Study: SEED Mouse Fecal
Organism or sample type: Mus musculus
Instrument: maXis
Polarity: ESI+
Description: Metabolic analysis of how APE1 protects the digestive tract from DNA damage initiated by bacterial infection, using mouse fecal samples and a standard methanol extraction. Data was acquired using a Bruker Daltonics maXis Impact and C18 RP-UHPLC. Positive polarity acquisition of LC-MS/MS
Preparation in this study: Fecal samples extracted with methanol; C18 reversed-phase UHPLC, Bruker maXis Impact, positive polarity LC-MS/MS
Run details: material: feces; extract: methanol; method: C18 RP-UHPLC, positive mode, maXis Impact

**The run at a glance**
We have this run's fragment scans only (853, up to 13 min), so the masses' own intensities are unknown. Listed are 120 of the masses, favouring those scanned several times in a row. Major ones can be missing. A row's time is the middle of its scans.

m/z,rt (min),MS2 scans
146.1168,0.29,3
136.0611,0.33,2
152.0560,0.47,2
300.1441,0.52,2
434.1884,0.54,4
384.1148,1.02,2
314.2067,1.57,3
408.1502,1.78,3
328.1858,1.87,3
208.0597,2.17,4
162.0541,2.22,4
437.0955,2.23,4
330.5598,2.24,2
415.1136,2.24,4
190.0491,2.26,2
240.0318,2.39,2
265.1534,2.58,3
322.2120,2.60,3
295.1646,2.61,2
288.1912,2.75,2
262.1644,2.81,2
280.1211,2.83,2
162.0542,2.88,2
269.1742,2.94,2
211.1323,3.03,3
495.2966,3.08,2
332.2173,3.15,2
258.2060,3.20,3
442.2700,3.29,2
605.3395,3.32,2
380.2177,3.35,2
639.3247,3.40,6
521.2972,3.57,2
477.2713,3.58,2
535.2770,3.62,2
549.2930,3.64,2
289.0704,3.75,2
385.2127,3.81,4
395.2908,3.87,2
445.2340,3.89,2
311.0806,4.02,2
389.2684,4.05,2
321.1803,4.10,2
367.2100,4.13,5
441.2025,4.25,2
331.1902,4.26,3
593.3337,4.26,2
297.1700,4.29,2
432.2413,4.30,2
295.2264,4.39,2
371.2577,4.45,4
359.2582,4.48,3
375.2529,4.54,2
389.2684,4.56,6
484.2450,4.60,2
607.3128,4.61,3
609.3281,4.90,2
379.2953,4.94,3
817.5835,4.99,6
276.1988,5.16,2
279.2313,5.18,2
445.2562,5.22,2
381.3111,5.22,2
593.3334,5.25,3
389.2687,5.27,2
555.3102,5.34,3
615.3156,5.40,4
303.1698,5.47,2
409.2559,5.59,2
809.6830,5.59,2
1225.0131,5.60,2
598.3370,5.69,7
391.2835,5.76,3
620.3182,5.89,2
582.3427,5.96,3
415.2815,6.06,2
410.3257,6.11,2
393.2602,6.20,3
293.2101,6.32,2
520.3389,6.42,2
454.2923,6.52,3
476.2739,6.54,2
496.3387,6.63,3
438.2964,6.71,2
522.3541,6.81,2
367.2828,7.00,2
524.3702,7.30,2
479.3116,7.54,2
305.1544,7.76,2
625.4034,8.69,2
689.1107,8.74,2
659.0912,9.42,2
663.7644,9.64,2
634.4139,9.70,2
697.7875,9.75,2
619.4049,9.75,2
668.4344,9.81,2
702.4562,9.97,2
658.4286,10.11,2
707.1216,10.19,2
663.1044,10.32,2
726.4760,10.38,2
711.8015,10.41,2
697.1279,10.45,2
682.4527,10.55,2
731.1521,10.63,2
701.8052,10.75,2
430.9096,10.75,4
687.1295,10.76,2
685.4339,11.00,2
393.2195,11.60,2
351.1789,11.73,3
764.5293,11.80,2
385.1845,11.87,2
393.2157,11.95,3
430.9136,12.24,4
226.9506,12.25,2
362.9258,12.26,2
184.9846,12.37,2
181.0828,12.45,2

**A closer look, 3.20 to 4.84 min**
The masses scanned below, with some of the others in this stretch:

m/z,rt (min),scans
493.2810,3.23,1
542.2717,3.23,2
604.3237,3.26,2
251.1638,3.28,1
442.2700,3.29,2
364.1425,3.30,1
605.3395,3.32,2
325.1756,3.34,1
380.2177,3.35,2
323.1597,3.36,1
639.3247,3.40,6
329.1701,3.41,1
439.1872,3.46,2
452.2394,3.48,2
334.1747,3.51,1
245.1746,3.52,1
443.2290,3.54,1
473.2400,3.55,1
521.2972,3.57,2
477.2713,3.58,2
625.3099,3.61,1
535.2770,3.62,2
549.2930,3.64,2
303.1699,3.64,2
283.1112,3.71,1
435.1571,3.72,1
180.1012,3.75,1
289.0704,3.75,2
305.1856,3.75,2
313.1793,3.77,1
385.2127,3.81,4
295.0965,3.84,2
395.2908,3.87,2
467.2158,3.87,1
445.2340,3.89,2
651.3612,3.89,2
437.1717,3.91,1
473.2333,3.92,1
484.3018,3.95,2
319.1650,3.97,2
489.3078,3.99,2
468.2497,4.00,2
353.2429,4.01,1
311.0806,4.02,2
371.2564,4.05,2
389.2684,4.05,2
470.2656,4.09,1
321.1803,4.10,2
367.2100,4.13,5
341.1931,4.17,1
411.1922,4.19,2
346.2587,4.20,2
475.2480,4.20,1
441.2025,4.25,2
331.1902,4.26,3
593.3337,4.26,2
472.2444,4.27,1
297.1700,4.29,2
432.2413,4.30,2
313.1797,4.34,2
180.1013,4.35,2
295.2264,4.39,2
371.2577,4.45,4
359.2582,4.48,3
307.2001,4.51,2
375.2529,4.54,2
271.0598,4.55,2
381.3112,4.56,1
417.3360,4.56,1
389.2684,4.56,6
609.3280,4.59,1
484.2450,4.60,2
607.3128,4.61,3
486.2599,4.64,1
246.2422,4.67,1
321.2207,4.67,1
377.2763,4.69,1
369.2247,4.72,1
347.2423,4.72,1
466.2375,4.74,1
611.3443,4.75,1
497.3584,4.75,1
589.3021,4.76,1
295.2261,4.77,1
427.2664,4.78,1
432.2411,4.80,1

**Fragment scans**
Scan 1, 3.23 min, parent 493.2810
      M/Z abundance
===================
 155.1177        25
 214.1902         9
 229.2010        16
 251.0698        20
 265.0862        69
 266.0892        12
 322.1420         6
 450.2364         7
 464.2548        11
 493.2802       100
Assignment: Ion C28H37N4O4+, likely [M+H]+ of C28H36N4O4; structure open.
Ranked candidates for C28H36N4O4 [M+H]+: 0.27 O=C1C2c3cc(ccc3OC2c2ccc(O)cc2)C2CC(O)=NCCCN1CCCCNCCCN2 | 0.15 O=C1CC2NCCCNCCCCN(CCCN1)C(=O)C=Cc1ccc(O)c(c1)Oc1ccc2cc1 | 0.14 O=C1CC2NCCCNCCCCN(CCCN1)C(=O)C1c3c(cccc32)OC1c1ccc(O)cc1 | 0.44 not listed
Assigned peaks: 155.1177 = C8H15N2O+ | 214.1902 = C11H24N3O+ | 229.2010 = C11H25N4O+ | 251.0698 = C16H11O3+ | 265.0862 = C17H13O3+ | 322.1420 = C20H20NO3+ | 450.2364 = C26H32N3O4+ loss of C2H5N | 464.2548 = C27H34N3O4+ loss of CH3N | 493.2802 = C28H37N4O4+ (precursor)

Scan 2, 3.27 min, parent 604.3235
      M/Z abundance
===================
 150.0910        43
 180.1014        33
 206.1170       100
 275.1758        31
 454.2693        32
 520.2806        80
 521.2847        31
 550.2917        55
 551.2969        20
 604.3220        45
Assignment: Mass differences fit 3 H2O to 550.2917. Formula candidates: C29H51NO10P+, score 0.68. Top candidate: [M+H]+ of C29H50NO10P. Assuming C29H51NO10P+: fragments: 550.2917 C29H45NO7P+, 520.2806 C28H43NO6P+, 454.2693 C24H41NO5P+, 275.1758 C14H28O3P+, 206.1170 C12H16NO2+, 180.1014 C10H14NO2+, 150.0910 C9H12NO+. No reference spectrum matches.

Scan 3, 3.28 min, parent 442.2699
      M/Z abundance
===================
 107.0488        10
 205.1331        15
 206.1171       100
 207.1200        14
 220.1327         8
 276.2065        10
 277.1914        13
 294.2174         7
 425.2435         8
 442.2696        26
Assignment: Ion C25H36N3O4+, likely [M+H]+ of C25H35N3O4; structure open.
Ranked candidates for C25H35N3O4 [M+H]+: 0.11 NCCCCN(CCCNC(=O)CCc1ccc(O)cc1)C(=O)CCc1ccc(O)cc1 (in silico) | 0.05 O=C(CCc1ccc(O)cc1)NCCCCNCCCNC(=O)CCc1ccc(O)cc1 (in silico) | 0.84 not listed
Assigned peaks: 107.0488 = C7H7O+ | 205.1331 = C12H17N2O+ | 206.1171 = C12H16NO2+ | 220.1327 = C13H18NO2+ | 276.2065 = C16H26N3O+ | 277.1914 = C16H25N2O2+ | 425.2435 = C25H33N2O4+ loss of NH3 | 442.2696 = C25H36N3O4+ (precursor)

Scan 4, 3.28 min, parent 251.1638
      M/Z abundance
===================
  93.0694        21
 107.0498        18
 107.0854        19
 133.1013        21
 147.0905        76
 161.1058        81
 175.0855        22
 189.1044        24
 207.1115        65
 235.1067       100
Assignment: By mass alone: 133.1013 C10H13+, 107.0854 C8H11+, 107.0498 C7H7O+, 93.0694 C7H9+. Formula: undetermined. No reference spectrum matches.

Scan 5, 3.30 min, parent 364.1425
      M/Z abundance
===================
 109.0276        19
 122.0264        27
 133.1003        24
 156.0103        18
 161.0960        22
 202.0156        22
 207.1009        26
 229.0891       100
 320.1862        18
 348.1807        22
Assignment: Ion C15H26NO7S+, likely [M+H]+ of C15H25NO7S; structure open.
Ranked candidates for C15H25NO7S [M+H]+: 0.12 NC(CSC(CC(=O)CCCCCCCC(=O)O)C(=O)O)C(=O)O (in silico) | 0.03 NC(CSC(CC(=O)O)C(=O)CCCCCCCC(=O)O)C(=O)O (in silico) | 0.85 not listed
Assigned peaks: 109.0276 = C6H5O2+ | 122.0264 = C3H8NO2S+ | 133.1003 = C10H13+ | 156.0103 = C6H6NO2S+ | 161.0960 = C11H13O+ | 202.0156 = C7H8NO4S+ | 207.1009 = C12H15O3+ | 229.0891 = C11H17O3S+

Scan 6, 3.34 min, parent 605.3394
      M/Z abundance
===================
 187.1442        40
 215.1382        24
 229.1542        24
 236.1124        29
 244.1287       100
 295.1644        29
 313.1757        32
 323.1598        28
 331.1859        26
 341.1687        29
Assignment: Ion formula probably C27H49N4O11+.
Assigned peaks: 187.1442 = C9H19N2O2+ | 215.1382 = C10H19N2O3+ | 229.1542 = C11H21N2O3+ | 236.1124 = C9H18NO6+ | 244.1287 = C10H18N3O4+ | 295.1644 = C15H23N2O4+ | 313.1757 = C15H25N2O5+ | 323.1598 = C16H23N2O5+ | 331.1859 = C15H27N2O6+ | 341.1687 = C16H25N2O6+

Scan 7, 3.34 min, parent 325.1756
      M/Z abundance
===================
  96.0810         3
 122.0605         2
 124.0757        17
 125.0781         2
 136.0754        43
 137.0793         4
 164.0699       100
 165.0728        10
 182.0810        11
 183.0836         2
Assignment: Ion formula probably C16H25N2O5+. The call may need more than this one scan.
Assigned peaks: 124.0757 = C7H10NO+ | 136.0754 = C8H10NO+ | 164.0699 = C9H10NO2+ | 182.0810 = C9H12NO3+

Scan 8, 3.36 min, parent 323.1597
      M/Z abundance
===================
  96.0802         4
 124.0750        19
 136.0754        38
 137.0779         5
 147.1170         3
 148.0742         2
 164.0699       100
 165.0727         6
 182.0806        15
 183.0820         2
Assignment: Ion formula probably C16H23N2O5+.
Assigned peaks: 96.0802 = C6H10N+ | 124.0750 = C7H10NO+ | 136.0754 = C8H10NO+ | 164.0699 = C9H10NO2+ | 182.0806 = C9H12NO3+

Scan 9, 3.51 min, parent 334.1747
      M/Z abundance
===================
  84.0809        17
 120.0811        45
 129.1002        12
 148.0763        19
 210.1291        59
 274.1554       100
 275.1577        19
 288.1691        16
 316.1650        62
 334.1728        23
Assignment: Ion formula C17H24N3O4+; adduct and structure open. This scan alone may not settle the call.

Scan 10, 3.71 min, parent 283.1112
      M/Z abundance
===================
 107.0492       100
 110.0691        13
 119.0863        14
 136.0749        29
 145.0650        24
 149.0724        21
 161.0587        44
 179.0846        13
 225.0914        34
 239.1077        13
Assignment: By mass alone: 107.0492 C7H7O+. Formula: undetermined. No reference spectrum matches.

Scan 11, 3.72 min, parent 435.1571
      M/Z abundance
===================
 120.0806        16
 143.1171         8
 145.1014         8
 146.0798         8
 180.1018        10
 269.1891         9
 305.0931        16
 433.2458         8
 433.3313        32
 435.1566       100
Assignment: By mass alone: 146.0798 C6H12NO3+, 145.1014 C11H13+, 120.0806 C8H10N+. Formula: undetermined. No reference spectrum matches.

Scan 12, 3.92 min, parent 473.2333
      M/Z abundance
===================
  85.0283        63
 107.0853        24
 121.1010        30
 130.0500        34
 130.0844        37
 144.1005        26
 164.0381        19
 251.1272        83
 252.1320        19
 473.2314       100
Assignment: Ion formula probably C19H33N6O8+. The call may need more than this one scan.
Assigned peaks: 85.0283 = C4H5O2+ | 107.0853 = C8H11+ | 121.1010 = C9H13+ | 130.0500 = C5H8NO3+ | 144.1005 = C7H14NO2+ | 473.2314 = C19H33N6O8+ (precursor)

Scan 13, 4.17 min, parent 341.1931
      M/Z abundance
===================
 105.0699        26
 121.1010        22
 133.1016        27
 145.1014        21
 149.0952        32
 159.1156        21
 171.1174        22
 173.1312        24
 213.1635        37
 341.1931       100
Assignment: By mass alone: 173.1312 C13H17+, 159.1156 C12H15+, 145.1014 C11H13+, 133.1016 C10H13+, 121.1010 C9H13+, 105.0699 C8H9+. Formula: undetermined. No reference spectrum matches.

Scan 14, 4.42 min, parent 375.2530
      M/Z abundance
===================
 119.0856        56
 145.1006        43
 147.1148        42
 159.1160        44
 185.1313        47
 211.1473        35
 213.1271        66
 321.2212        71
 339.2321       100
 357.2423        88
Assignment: Ion formula C23H35O4+; adduct and structure open. Likely class: Steroids and steroid derivatives.
Assigned peaks: 119.0856 = C9H11+ | 145.1006 = C11H13+ | 159.1160 = C12H15+ | 185.1313 = C14H17+ | 211.1473 = C16H19+ | 213.1271 = C15H17O+ | 321.2212 = C23H29O+ loss of 3 H2O | 339.2321 = C23H31O2+ loss of 2 H2O | 357.2423 = C23H33O3+ loss of H2O

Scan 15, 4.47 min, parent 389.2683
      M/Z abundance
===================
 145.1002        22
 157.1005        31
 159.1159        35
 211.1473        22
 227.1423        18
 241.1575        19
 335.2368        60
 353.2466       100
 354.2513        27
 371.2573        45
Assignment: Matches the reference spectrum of 3alpha,6beta,7beta,12alpha-Tetrahydroxy-5beta-cholan-24-oic Acid. Formula C24H40O6, ion [M+H-2H2O]+, structure C1CC2(C)C(CC1O)C(O)C(O)C1C2CC(O)C2(C)C(C(C)CCC(=O)O)CCC12.
Assigned peaks: 145.1002 = C11H13+ | 157.1005 = C12H13+ | 159.1159 = C12H15+ | 211.1473 = C16H19+ | 227.1423 = C16H19O+ | 241.1575 = C17H21O+ | 335.2368 = C24H31O+ loss of 3 H2O | 353.2466 = C24H33O2+ loss of 2 H2O | 371.2573 = C24H35O3+ loss of H2O

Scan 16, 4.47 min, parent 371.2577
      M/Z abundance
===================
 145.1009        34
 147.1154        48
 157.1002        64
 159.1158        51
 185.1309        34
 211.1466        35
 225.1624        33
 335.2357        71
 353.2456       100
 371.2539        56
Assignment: Ion formula C24H35O3+; adduct and structure open.
Assigned peaks: 145.1009 = C11H13+ | 147.1154 = C11H15+ | 157.1002 = C12H13+ | 159.1158 = C12H15+ | 185.1309 = C14H17+ | 211.1466 = C16H19+ | 225.1624 = C17H21+ | 335.2357 = C24H31O+ loss of 2 H2O | 353.2456 = C24H33O2+ loss of H2O | 371.2539 = C24H35O3+ (precursor)

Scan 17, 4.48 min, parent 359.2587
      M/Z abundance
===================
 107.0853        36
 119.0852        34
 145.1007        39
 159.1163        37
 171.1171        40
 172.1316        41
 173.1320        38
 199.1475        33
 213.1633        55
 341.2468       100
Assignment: Ion formula C23H35O3+; adduct and structure open. Likely class: Steroids and steroid derivatives.
Ranked candidates: 0.10 Norcholic acid, CC(CC(=O)O)C1CCC2C3C(O)CC4CC(O)CCC4(C)C3CC(O)C12C as [M+H-2H2O]+ | 0.07 Noravicholic acid, CC(CC(=O)O)C1C(O)CC2C3C(O)CC4CC(O)CCC4(C)C3CCC21C as [M+H-2H2O]+ | 0.03 CC(CC(=O)O)C1CCC2C3C=CC4CC(O)CCC4(C)C3CC(O)C12C as [M+H-H2O]+ | 0.80 not listed
Assigned peaks: 107.0853 = C8H11+ | 119.0852 = C9H11+ | 145.1007 = C11H13+ | 159.1163 = C12H15+ | 171.1171 = C13H15+ | 173.1320 = C13H17+ | 199.1475 = C15H19+ | 213.1633 = C16H21+ | 341.2468 = C23H33O2+ loss of H2O

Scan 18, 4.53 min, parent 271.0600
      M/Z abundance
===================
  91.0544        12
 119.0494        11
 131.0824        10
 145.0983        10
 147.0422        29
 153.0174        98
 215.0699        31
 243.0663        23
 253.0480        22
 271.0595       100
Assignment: Ion formula C15H11O5+; adduct and structure open.
Assigned peaks: 91.0544 = C7H7+ | 119.0494 = C8H7O+ | 147.0422 = C9H7O2+ | 153.0174 = C7H5O4+ | 215.0699 = C13H11O3+ loss of C2O2 | 253.0480 = C15H9O4+ loss of H2O | 271.0595 = C15H11O5+ (precursor)

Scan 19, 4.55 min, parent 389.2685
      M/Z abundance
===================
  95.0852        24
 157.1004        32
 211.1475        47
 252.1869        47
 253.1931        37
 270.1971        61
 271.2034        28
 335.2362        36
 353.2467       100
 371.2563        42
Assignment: Ion formula C24H37O4+; adduct and structure open. Likely class: Steroids and steroid derivatives.
Assigned peaks: 95.0852 = C7H11+ | 157.1004 = C12H13+ | 211.1475 = C16H19+ | 252.1869 = C19H24+• | 253.1931 = C19H25+ | 270.1971 = C19H26O+• | 335.2362 = C24H31O+ loss of 3 H2O | 353.2467 = C24H33O2+ loss of 2 H2O | 371.2563 = C24H35O3+ loss of H2O

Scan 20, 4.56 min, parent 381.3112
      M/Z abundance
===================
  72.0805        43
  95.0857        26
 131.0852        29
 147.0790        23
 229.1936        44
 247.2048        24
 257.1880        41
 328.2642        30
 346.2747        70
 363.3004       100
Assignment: Ion C22H41N2O3+, likely [M+H]+ of C22H40N2O3; structure open.
Ranked candidates for C22H40N2O3 [M+H]+: 0.13 CCCCCC(O)C=CC1CCC(=O)C1CCCCC(=O)NCCCCN (in silico) | 0.87 not listed
Assigned peaks: 72.0805 = C4H10N+ | 95.0857 = C7H11+ | 131.0852 = C10H11+ | 147.0790 = C10H11O+ | 247.2048 = C17H27O+ | 328.2642 = C22H34NO+ loss of 2 H2O + NH3 | 346.2747 = C22H36NO2+ loss of H2O + NH3 | 363.3004 = C22H39N2O2+ loss of H2O

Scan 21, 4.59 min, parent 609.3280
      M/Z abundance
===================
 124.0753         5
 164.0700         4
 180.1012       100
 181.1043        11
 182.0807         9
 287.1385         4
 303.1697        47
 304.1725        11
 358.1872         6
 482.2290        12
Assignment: Ion formula probably C33H45N4O7+.
Ranked candidates for C33H44N4O7 [M+H]+: 0.19 CCC1=C(C)C(Cc2[nH]c(Cc3[nH]c(CC4NC(=O)C(C)=C4CCO)c(C)c3CCC(=O)O)c(CCC(=O)O)c2C)NC1=O | 0.81 not listed
Assigned peaks: 124.0753 = C7H10NO+ | 164.0700 = C9H10NO2+ | 180.1012 = C10H14NO2+ | 182.0807 = C9H12NO3+ | 287.1385 = C16H19N2O3+ | 303.1697 = C17H23N2O3+

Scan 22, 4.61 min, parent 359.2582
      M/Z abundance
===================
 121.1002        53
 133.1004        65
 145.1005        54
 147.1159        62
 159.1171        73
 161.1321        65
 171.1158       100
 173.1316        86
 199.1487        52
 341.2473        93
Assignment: Ion formula C23H35O3+; adduct and structure open.
Assigned peaks: 121.1002 = C9H13+ | 133.1004 = C10H13+ | 145.1005 = C11H13+ | 147.1159 = C11H15+ | 159.1171 = C12H15+ | 161.1321 = C12H17+ | 171.1158 = C13H15+ | 173.1316 = C13H17+ | 341.2473 = C23H33O2+ loss of H2O

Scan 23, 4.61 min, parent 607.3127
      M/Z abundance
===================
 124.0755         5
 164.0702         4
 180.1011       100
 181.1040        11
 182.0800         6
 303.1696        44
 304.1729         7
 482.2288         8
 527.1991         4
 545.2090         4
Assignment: Ion C33H43N4O7+, likely [M+H]+ of C33H42N4O7; structure open.
Assigned peaks: 124.0755 = C7H10NO+ | 180.1011 = C10H14NO2+ | 182.0800 = C9H12NO3+ | 303.1696 = C17H23N2O3+

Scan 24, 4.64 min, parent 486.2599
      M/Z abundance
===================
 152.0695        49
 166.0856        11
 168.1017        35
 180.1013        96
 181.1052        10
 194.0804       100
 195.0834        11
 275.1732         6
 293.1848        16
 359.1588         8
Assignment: Ion C26H36N3O6+, likely [M+H]+ of C26H35N3O6; structure open.
Ranked candidates for C26H35N3O6 [M+H]+: 0.12 CCC1C(=O)NC(Cc2[nH]c(Cc3[nH]c(C=O)c(C)c3CCC(=O)O)c(CCC(=O)O)c2C)C1C (in silico) | 0.88 not listed
Assigned peaks: 152.0695 = C8H10NO2+ | 166.0856 = C9H12NO2+ | 168.1017 = C9H14NO2+ | 180.1013 = C10H14NO2+ | 194.0804 = C10H12NO3+ | 275.1732 = C16H23N2O2+ | 293.1848 = C16H25N2O3+ | 359.1588 = C19H23N2O5+

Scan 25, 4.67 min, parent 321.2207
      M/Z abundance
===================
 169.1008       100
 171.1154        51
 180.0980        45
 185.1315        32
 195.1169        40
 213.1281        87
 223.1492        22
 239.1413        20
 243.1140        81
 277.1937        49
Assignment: Ion formula probably C23H29O+. This ion alone may not settle the call.
Assigned peaks: 169.1008 = C13H13+ | 171.1154 = C13H15+ | 185.1315 = C14H17+ | 195.1169 = C15H15+ | 239.1413 = C17H19O+ loss of C6H10 | 277.1937 = C21H25+ loss of C2H4O

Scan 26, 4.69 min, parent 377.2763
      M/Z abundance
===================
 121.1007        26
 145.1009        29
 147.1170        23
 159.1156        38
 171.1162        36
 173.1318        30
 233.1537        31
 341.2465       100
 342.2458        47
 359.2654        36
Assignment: Ion formula probably C22H37N2O3+. This scan alone may not settle the call.
Assigned peaks: 121.1007 = C9H13+ | 145.1009 = C11H13+ | 147.1170 = C11H15+ | 159.1156 = C12H15+ | 171.1162 = C13H15+ | 173.1318 = C13H17+ | 233.1537 = C15H21O2+ | 359.2654 = C22H35N2O2+ loss of H2O

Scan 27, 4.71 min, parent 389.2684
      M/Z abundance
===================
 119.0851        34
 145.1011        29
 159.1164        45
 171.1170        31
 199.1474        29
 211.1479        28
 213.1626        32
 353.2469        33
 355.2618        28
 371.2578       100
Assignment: Ion formula C24H37O4+; adduct and structure open. Likely class: Steroids and steroid derivatives.
Assigned peaks: 119.0851 = C9H11+ | 145.1011 = C11H13+ | 159.1164 = C12H15+ | 171.1170 = C13H15+ | 199.1474 = C15H19+ | 211.1479 = C16H19+ | 213.1626 = C16H21+ | 353.2469 = C24H33O2+ loss of 2 H2O | 371.2578 = C24H35O3+ loss of H2O

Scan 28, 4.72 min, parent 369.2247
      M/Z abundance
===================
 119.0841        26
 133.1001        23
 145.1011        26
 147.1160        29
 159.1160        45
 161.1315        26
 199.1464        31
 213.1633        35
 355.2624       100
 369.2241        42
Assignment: Ion formula probably C20H33O6+. This ion alone may not settle the call.
Assigned peaks: 119.0841 = C9H11+ | 133.1001 = C10H13+ | 145.1011 = C11H13+ | 147.1160 = C11H15+ | 159.1160 = C12H15+ | 161.1315 = C12H17+ | 199.1464 = C15H19+ | 369.2241 = C20H33O6+ (precursor)

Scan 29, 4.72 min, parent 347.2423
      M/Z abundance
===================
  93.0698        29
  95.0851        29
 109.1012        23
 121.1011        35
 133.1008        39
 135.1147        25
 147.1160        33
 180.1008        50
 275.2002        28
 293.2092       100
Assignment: Ion C18H35O6+, likely [M+H]+ of C18H34O6; structure open.
Assigned peaks: 93.0698 = C7H9+ | 95.0851 = C7H11+ | 109.1012 = C8H13+ | 121.1011 = C9H13+ | 133.1008 = C10H13+ | 147.1160 = C11H15+ | 275.2002 = C18H27O2+ | 293.2092 = C18H29O3+ loss of 3 H2O

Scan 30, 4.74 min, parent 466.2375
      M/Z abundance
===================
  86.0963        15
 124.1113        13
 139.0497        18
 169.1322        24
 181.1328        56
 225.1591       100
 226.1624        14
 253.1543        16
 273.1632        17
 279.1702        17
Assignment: Ion C23H36N3O5S+, likely [M+H]+ of C23H35N3O5S; structure open.
Assigned peaks: 86.0963 = C5H12N+ | 124.1113 = C8H14N+ | 139.0497 = C6H7N2O2+ | 169.1322 = C9H17N2O+ | 181.1328 = C10H17N2O+ | 225.1591 = C12H21N2O2+ | 253.1543 = C13H21N2O3+

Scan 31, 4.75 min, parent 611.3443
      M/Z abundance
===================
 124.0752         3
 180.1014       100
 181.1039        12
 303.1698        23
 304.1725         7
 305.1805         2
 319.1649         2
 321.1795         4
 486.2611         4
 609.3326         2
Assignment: Ion C33H47N4O7+, likely [M+H]+ of C33H46N4O7; structure open.
Assigned peaks: 180.1014 = C10H14NO2+ | 303.1698 = C17H23N2O3+

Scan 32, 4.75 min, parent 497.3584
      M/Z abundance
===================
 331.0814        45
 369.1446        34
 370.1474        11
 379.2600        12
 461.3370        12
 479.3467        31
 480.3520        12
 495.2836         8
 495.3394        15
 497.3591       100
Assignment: Mass differences fit H2O to 479.3467, 2 H2O to 461.3370. Formula: undetermined. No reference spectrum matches.

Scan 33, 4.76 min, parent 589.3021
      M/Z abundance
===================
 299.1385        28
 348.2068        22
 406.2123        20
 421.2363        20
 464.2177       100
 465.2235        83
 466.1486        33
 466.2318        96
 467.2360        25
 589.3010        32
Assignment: Ion C33H41N4O6+, likely [M+H]+ of C33H40N4O6; structure open.
Ranked candidates for C33H40N4O6 [M+H]+: 0.13 CC=C1C(=CC2=NC(=Cc3[nH]c(CC4NC(=O)C(CC)=C4C)c(C)c3CCC(=O)O)C(CCC(=O)O)=C2C)NC(=O)C1C (in silico) | 0.87 not listed
Assigned peaks: 299.1385 = C17H19N2O3+ | 465.2235 = C28H33O6+ | 589.3010 = C33H41N4O6+ (precursor)

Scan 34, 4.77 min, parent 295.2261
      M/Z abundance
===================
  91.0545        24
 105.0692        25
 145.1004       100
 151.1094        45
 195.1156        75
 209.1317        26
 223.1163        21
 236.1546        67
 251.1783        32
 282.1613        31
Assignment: Ion formula C18H31O3+; adduct and structure open. This scan alone may not settle the call. Some main peaks are unassigned, so the spectrum may be mixed.

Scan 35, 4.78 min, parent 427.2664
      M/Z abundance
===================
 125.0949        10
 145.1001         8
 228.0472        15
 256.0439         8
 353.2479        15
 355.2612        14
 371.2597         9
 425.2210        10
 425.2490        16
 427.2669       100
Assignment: By mass alone: 145.1001 C11H13+. Formula: undetermined. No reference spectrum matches.

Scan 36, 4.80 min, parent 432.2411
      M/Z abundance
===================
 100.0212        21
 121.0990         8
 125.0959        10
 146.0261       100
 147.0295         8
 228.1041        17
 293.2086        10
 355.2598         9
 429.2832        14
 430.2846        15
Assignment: Formula: undetermined. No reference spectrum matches.

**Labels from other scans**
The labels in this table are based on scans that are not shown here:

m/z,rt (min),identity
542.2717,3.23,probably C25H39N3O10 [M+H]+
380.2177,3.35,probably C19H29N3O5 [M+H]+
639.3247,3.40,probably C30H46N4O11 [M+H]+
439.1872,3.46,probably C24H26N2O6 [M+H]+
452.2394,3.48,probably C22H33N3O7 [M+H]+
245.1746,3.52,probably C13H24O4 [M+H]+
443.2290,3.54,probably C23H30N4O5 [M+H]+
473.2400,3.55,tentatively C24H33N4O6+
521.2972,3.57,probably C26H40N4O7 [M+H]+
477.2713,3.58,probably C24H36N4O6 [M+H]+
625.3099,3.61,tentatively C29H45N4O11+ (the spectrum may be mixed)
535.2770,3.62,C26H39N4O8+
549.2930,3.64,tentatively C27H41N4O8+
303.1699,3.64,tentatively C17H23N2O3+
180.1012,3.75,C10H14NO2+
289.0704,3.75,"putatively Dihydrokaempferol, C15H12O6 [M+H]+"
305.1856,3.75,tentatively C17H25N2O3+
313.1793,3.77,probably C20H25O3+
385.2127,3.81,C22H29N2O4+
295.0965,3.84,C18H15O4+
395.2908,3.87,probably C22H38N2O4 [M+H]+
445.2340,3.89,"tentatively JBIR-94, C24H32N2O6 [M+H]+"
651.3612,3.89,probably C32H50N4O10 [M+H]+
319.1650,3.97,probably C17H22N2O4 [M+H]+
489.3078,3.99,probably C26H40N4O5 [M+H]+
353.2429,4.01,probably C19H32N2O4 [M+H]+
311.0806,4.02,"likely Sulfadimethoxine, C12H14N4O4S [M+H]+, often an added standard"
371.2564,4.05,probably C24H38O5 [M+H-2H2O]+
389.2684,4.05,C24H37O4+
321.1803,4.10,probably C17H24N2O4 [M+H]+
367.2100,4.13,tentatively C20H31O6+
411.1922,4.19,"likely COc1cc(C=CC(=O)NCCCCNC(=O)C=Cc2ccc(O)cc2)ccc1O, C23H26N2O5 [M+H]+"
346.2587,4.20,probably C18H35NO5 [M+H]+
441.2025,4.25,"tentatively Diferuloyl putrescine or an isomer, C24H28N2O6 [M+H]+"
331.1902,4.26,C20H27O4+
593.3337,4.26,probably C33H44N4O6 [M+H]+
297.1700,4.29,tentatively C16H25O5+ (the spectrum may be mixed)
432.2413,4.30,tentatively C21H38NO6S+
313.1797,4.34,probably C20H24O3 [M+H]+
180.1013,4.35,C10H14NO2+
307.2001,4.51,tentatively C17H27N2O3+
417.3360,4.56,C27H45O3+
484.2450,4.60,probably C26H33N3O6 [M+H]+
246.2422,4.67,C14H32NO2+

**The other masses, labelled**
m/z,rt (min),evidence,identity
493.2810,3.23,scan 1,probably C28H36N4O4 [M+H]+
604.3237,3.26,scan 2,unknown
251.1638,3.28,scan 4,unknown
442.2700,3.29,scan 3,probably C25H35N3O4 [M+H]+
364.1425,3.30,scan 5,probably C15H25NO7S [M+H]+
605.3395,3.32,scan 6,tentatively C27H49N4O11+
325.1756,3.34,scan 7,tentatively C16H25N2O5+
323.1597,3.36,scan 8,tentatively C16H23N2O5+
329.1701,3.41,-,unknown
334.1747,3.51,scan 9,probably C17H24N3O4+
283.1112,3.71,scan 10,unknown
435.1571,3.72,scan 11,unknown
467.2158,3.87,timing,probably [M+Na]+ of the molecule that gives 445.2340 (tentatively JBIR-94)
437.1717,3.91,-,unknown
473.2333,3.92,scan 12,tentatively C19H33N6O8+
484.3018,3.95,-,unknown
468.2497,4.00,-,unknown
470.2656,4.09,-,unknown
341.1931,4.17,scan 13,unknown
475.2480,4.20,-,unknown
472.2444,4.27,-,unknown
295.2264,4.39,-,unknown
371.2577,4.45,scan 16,C24H35O3+
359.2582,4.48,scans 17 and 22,C23H35O3+
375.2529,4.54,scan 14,C23H35O4+
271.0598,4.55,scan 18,C15H11O5+
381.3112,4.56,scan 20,probably C22H40N2O3 [M+H]+
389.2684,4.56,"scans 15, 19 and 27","putatively 3alpha,6beta,7beta,12alpha-Tetrahydroxy-5beta-cholan-24-oic Acid, C24H40O6 [M+H-2H2O]+"
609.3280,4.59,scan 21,tentatively C33H45N4O7+
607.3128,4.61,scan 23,probably C33H42N4O7 [M+H]+
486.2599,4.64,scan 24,probably C26H35N3O6 [M+H]+
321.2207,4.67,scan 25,tentatively C23H29O+
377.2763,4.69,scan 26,tentatively C22H37N2O3+
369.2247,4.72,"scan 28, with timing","tentatively C20H33O6+, though it may just be [M+Na]+ of the molecule that gives 347.2423 (C18H34O6)"
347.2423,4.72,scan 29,probably C18H34O6 [M+H]+
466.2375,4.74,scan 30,probably C23H35N3O5S [M+H]+
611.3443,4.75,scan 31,probably C33H46N4O7 [M+H]+
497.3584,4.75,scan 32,unknown
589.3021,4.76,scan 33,probably C33H40N4O6 [M+H]+
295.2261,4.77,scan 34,probably C18H31O3+ (the spectrum may be mixed)
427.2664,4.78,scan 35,unknown
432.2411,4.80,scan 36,unknown

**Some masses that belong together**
- At 3.89 min, 2 masses probably come from one molecule, tentatively JBIR-94 (C24H32N2O6): 445.2340 [M+H]+ and 467.2158 [M+Na]+.